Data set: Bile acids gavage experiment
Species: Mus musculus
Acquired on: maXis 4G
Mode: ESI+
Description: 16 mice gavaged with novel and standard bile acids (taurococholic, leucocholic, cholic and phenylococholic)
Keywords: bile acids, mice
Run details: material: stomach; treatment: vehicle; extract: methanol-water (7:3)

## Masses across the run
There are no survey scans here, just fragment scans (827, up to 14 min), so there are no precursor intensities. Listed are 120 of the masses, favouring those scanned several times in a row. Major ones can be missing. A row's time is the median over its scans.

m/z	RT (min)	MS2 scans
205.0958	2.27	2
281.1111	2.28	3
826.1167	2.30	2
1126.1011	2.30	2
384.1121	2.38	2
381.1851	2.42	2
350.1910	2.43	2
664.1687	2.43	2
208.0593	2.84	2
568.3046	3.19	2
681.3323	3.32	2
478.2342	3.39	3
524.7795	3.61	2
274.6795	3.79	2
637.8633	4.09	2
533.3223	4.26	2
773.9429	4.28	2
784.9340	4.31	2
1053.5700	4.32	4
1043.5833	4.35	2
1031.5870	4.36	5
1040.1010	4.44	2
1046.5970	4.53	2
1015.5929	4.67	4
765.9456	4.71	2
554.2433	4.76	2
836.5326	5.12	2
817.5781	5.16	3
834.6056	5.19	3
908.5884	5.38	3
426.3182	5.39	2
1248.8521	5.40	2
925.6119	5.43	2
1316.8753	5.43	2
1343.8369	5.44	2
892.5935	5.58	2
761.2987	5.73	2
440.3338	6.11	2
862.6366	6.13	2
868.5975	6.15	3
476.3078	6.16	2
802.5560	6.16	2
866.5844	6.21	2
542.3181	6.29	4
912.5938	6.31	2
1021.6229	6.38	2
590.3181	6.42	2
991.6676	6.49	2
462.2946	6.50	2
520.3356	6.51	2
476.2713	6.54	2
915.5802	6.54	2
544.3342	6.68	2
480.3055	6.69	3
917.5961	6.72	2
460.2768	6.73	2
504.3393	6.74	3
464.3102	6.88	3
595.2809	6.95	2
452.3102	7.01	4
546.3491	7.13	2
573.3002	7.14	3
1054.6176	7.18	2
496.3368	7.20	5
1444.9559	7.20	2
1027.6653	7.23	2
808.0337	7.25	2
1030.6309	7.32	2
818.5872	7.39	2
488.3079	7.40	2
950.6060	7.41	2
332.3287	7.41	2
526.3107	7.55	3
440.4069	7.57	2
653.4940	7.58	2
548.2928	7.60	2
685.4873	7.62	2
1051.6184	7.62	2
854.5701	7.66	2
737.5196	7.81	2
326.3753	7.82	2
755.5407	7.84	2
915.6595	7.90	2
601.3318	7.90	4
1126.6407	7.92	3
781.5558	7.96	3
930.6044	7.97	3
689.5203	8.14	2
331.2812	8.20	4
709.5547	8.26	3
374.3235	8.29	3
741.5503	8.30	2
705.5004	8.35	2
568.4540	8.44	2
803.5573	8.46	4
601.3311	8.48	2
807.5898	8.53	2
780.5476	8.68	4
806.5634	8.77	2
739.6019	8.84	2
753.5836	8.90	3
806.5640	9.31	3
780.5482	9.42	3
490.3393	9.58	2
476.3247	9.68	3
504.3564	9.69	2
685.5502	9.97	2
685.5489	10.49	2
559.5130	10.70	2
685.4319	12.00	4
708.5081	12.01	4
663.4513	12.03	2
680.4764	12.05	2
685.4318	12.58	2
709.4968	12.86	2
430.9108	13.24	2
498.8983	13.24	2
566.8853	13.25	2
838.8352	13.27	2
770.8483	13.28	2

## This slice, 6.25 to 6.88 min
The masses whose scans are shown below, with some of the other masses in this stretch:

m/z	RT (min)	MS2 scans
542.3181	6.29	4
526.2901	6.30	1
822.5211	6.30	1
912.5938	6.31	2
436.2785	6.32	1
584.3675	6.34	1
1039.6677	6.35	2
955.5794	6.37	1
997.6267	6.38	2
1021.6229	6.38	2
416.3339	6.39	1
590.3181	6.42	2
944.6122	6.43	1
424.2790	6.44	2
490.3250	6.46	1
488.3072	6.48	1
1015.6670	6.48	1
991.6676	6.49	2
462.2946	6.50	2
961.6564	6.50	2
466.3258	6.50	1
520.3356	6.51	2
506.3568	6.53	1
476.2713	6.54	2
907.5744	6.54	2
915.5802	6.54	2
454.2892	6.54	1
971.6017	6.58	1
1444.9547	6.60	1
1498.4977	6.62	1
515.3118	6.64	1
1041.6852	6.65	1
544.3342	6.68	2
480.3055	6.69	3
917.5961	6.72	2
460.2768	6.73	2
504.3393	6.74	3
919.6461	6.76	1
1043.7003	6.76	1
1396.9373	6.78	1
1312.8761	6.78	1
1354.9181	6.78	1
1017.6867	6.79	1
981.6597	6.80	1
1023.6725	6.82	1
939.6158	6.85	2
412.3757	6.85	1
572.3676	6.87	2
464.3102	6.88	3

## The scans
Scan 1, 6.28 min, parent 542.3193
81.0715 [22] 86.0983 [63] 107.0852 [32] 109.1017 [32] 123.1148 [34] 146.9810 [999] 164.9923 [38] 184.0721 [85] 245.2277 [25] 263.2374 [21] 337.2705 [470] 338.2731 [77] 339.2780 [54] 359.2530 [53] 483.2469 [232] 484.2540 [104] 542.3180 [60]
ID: Ion C26H50NNaO7P+, likely [M+Na]+ of C26H50NO7P; structure open. Estimated probability 0.98. Class: Glycerophospholipids.
Peak assignments: 146.9810 C2H5NaO4P+ | 337.2705 C19H38NaO3+ | 483.2469 C23H41NaO7P+ (C3H9N lost) | 542.3180 precursor

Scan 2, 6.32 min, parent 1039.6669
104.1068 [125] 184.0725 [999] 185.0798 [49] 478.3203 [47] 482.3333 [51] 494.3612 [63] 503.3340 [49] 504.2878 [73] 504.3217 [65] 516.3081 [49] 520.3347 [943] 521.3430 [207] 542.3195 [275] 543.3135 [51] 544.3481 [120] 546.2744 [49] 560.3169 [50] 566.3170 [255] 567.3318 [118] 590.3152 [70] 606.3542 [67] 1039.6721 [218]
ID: Appears at about the same time as scan 1, and together they fit one molecule, C26H50NO7P, as [M+Na]+ there and [2M+H]+ here. So this ion is probably C52H101N2O14P2+.

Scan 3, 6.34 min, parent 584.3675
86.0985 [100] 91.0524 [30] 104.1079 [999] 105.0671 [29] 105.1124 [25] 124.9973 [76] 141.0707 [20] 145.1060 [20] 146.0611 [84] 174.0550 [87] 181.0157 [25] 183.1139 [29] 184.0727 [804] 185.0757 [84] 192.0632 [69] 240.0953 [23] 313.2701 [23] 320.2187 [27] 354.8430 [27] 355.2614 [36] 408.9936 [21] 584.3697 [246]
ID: Fragments are those of a lysophosphatidylcholine. Mass fits LPC 23:5, C31H54NO7P, as [M+H]+.
Peak assignments: 174.0550 C10H8NO2+ | 184.0727 C5H15NO4P+ | 584.3697 precursor

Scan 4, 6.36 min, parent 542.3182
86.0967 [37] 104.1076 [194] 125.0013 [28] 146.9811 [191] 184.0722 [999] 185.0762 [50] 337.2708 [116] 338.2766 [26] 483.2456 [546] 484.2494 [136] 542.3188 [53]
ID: Tentative composition C26H50NNaO7P+. Estimated probability 0.87. Class: Glycerophospholipids.
Peak assignments: 104.1076 C5H14NO+ | 146.9811 C2H5NaO4P+ | 337.2708 C19H38NaO3+ | 483.2456 C23H41NaO7P+ (C3H9N lost) | 542.3188 precursor

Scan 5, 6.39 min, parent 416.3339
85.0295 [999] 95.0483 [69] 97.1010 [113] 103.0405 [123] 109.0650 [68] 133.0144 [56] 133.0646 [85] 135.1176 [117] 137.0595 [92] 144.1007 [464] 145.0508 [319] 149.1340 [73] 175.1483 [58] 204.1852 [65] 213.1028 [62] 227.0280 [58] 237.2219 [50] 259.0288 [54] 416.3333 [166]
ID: Fragments are those of a acylcarnitine. Mass fits CAR 16:0;O, C23H45NO5, as [M+H]+.
Peak assignments: 95.0483 C6H7O+ | 97.1010 C7H13+ | 109.0650 C7H9O+ | 133.0646 C9H9O+ | 135.1176 C10H15+ | 137.0595 C8H9O2+ | 175.1483 C13H19+ | 237.2219 C16H29O+ (C7H17NO4 lost) | 416.3333 precursor

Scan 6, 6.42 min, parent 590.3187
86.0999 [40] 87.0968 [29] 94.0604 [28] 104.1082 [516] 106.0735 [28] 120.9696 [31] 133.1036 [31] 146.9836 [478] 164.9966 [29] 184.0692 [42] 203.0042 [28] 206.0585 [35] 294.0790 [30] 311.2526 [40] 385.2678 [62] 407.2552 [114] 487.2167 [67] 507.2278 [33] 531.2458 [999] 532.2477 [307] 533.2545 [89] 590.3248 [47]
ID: A weak lead: LPC 22:6, C30H50NO7P, [M+Na]+. A better scan would help confirm this. Estimated probability 0.69.
Peak assignments: 146.9836 C4H4O4P+ | 531.2458 C27H41NaO7P+ (C3H9N lost) | 590.3248 precursor

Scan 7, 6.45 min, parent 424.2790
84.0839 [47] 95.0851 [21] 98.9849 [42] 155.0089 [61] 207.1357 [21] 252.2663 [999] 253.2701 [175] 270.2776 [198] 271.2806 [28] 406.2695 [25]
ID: The ion is C20H43NO6P+. A better scan would help confirm this.

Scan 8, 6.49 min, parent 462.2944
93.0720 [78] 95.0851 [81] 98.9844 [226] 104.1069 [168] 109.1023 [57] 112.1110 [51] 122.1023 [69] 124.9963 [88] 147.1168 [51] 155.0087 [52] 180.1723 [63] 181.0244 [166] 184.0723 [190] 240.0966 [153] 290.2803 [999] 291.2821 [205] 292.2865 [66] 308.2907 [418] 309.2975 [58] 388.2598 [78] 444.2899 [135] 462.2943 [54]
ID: Tentative composition C23H45NO6P+. A better scan would help confirm this.

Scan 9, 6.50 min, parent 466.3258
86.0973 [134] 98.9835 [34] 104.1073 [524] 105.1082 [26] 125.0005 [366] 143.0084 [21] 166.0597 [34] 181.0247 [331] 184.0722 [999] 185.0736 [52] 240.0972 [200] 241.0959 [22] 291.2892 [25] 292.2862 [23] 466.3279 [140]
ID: Ion C23H49NO6P+, likely [M+H]+ of C23H48NO6P; structure open. Estimated probability 0.98. Class: Glycerophospholipids.
Peak assignments: 86.0973 C5H12N+ | 104.1073 C5H14NO+ | 125.0005 C2H6O4P+ | 184.0722 C5H15NO4P+ | 466.3279 precursor

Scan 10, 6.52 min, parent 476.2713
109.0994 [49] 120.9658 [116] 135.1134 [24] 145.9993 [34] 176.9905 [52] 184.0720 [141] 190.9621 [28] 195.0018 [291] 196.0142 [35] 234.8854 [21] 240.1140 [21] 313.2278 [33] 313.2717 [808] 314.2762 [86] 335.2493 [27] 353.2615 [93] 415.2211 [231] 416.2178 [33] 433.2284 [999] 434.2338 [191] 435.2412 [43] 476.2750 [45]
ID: A weak lead: LPE 16:0, C21H44NO7P, [M+Na]+. Estimated probability 0.59.
Peak assignments: 195.0018 C3H9NaO6P+ | 313.2717 C19H37O3+ (C2H7NNaO4P lost) | 415.2211 C19H37NaO6P+ (C2H7NO lost) | 476.2750 precursor

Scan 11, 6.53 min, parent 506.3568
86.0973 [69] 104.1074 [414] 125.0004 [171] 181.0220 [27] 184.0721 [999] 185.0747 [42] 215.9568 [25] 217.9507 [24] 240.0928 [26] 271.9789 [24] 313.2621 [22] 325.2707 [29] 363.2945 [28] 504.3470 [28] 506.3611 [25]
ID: Lipid LPC O-18:2 (C26H52NO6P, [M+H]+); chains and positions are not fixed. Estimated probability 0.91.
Peak assignments: 86.0973 C5H12N+ | 104.1074 C5H14NO+ | 125.0004 C2H6O4P+ | 184.0721 C5H15NO4P+ | 506.3611 precursor

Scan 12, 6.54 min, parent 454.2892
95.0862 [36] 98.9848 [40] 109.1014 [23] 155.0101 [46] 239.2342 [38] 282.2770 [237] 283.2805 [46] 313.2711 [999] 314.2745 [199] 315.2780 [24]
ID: Appears at about the same time as scan 10, and the two masses fit one molecule, C21H44NO7P, as [M+Na]+ there and [M+H]+ here. [M+H]+ of LPE 16:0, C21H44NO7P (rule-based lipid annotation).
Peak assignments: 155.0101 C3H8O5P+

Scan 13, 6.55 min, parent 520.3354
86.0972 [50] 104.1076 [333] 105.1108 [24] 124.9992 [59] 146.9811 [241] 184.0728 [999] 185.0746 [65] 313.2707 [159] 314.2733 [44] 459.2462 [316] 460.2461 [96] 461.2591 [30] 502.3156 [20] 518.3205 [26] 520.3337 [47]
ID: A weak lead: LPC 18:2, C26H50NO7P, [M+H]+. Estimated probability 0.54.
Peak assignments: 86.0972 C5H12N+ | 104.1076 C5H14NO+ | 124.9992 C2H6O4P+ | 184.0728 C5H15NO4P+ | 520.3337 precursor

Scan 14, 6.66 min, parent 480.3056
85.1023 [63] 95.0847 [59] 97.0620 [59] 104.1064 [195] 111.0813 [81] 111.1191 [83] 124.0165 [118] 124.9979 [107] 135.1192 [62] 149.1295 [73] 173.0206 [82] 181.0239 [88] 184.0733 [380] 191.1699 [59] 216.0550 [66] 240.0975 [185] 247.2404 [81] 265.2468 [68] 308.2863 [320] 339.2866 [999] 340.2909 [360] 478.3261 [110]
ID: The ion is C23H47NO7P+. A better scan would help confirm this.

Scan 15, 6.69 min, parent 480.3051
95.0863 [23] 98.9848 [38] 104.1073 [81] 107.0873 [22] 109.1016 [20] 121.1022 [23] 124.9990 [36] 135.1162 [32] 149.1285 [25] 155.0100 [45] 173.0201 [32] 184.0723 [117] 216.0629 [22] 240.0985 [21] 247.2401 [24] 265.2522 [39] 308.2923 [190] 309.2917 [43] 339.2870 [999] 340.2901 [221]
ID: The ion is C23H47NO7P+. Estimated probability 1.00. Class: Glycerophospholipids.
Peak assignments: 104.1073 C5H14NO+ | 155.0100 C3H8O5P+ | 184.0723 C5H15NO4P+ | 339.2870 C21H39O3+ (C2H8NO4P lost)

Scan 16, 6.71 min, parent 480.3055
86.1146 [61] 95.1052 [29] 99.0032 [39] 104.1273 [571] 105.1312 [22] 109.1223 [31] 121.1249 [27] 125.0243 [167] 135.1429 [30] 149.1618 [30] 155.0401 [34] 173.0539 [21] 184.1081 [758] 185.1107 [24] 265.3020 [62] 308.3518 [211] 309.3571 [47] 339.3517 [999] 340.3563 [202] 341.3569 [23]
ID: The ion is C23H47NO7P+. A better scan would help confirm this.

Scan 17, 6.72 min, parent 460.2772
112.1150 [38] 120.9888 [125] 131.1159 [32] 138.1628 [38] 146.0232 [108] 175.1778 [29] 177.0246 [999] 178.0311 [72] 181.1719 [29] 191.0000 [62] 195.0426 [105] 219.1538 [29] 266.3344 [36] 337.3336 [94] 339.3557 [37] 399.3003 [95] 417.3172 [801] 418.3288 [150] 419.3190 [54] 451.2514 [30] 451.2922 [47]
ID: The ion is C21H44NNaO6P+. A better scan would help confirm this.

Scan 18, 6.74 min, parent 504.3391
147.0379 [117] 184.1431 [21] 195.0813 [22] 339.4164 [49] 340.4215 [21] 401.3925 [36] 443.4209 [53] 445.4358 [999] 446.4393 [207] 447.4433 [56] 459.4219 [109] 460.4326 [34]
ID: The ion is C24H52NNaO6P+. A better scan would help confirm this. Some main peaks are unassigned, so the spectrum may be mixed.

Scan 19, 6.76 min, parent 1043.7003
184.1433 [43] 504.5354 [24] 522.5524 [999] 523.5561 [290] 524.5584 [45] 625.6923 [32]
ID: The ion is C52H105N2O14P2+. A better scan would help confirm this. Some main peaks are unassigned, so the spectrum may be mixed.

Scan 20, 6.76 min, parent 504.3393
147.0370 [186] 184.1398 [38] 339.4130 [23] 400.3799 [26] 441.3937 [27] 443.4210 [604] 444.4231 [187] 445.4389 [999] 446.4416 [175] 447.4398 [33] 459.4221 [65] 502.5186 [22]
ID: The ion is C24H52NNaO6P+. A better scan would help confirm this. Some main peaks are unassigned, so the spectrum may be mixed.

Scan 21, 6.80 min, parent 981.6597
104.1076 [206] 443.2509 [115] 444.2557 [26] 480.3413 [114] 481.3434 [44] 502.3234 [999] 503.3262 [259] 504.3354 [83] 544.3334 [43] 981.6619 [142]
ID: Tentative composition C48H100N2NaO12P2+. Another ion of the same compound would help confirm this. Estimated probability 0.70.
Peak assignments: 104.1076 C5H14NO+ | 981.6619 precursor

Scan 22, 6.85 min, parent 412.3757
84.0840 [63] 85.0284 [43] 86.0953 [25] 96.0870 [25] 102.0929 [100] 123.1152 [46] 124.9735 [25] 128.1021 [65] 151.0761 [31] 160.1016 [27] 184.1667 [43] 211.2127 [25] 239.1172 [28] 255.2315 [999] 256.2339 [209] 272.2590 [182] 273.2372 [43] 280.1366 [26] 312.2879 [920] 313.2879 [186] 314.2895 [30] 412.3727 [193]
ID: Ion C25H50NO3+, likely [M+H]+ of C25H49NO3; structure open. Estimated probability 0.84. Class: Fatty Acyls. A better scan would help confirm this.
Peak assignments: 85.0284 C4H5O2+ | 255.2315 C16H31O2+ (C9H19NO lost) | 272.2590 C16H34NO2+ (C9H16O lost) | 312.2879 C19H38NO2+ (C6H12O lost) | 313.2879 C23H37+
Ranked candidates for C25H49NO3 [M+H]+: 0.16 CCCCCCCCCCCCCC(=O)OCCN1C(C)(C)CC(O)CC1(C)C (in silico) | 0.84 something else

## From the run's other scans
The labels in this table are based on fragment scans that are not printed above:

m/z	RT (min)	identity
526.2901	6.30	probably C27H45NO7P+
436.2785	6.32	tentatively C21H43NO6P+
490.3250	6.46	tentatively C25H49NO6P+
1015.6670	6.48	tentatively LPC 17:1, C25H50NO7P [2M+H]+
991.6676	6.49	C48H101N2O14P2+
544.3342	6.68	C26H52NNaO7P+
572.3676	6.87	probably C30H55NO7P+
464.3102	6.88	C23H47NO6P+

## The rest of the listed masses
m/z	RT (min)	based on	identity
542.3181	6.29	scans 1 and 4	probably C26H50NO7P [M+Na]+
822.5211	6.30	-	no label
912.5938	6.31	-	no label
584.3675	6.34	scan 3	LPC 23:5, C31H54NO7P [M+H]+
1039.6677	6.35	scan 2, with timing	probably [2M+H]+ of the molecule that gives 542.3181 (C26H50NO7P)
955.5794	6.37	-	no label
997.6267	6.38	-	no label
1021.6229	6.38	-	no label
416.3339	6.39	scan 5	CAR 16:0;O, C23H45NO5 [M+H]+
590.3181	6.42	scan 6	tentatively LPC 22:6, C30H50NO7P [M+Na]+
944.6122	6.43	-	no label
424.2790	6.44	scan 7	probably C20H43NO6P+
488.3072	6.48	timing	probably [M+Na]+ of the molecule that gives 466.3258 (C23H48NO6P)
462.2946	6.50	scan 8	tentatively C23H45NO6P+
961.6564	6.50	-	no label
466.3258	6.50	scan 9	probably C23H48NO6P [M+H]+
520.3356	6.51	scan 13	tentatively LPC 18:2, C26H50NO7P [M+H]+
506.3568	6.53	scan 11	LPC O-18:2, C26H52NO6P [M+H]+
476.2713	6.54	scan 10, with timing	probably [M+Na]+ of the molecule that gives 454.2892 (LPE 16:0)
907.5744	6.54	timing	probably [2M+H]+ of the molecule that gives 454.2892 (LPE 16:0)
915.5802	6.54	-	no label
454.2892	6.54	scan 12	LPE 16:0, C21H44NO7P [M+H]+
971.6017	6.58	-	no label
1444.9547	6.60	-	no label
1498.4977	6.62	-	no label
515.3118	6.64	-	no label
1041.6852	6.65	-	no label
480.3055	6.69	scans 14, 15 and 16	probably C23H47NO7P+
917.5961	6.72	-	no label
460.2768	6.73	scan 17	probably C21H44NNaO6P+
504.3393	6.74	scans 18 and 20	probably C24H52NNaO6P+ (the spectrum may be mixed)
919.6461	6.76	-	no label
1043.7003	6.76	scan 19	probably C52H105N2O14P2+ (the spectrum may be mixed)
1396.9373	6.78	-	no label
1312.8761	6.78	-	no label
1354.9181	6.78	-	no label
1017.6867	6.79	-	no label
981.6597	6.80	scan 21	tentatively C48H100N2NaO12P2+
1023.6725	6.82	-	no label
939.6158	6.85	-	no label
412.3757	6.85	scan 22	probably C25H49NO3 [M+H]+

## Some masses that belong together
- At 6.29 min, 2 masses probably come from one molecule, C26H50NO7P: 542.3181 [M+Na]+ and 1039.6677 [2M+H]+.
- At 6.50 min, 2 masses probably come from one molecule, C23H48NO6P: 466.3258 [M+H]+ and 488.3072 [M+Na]+.
- At 6.54 min, 3 masses probably come from one molecule, LPE 16:0 (C21H44NO7P): 454.2892 [M+H]+, 476.2713 [M+Na]+ and 907.5744 [2M+H]+.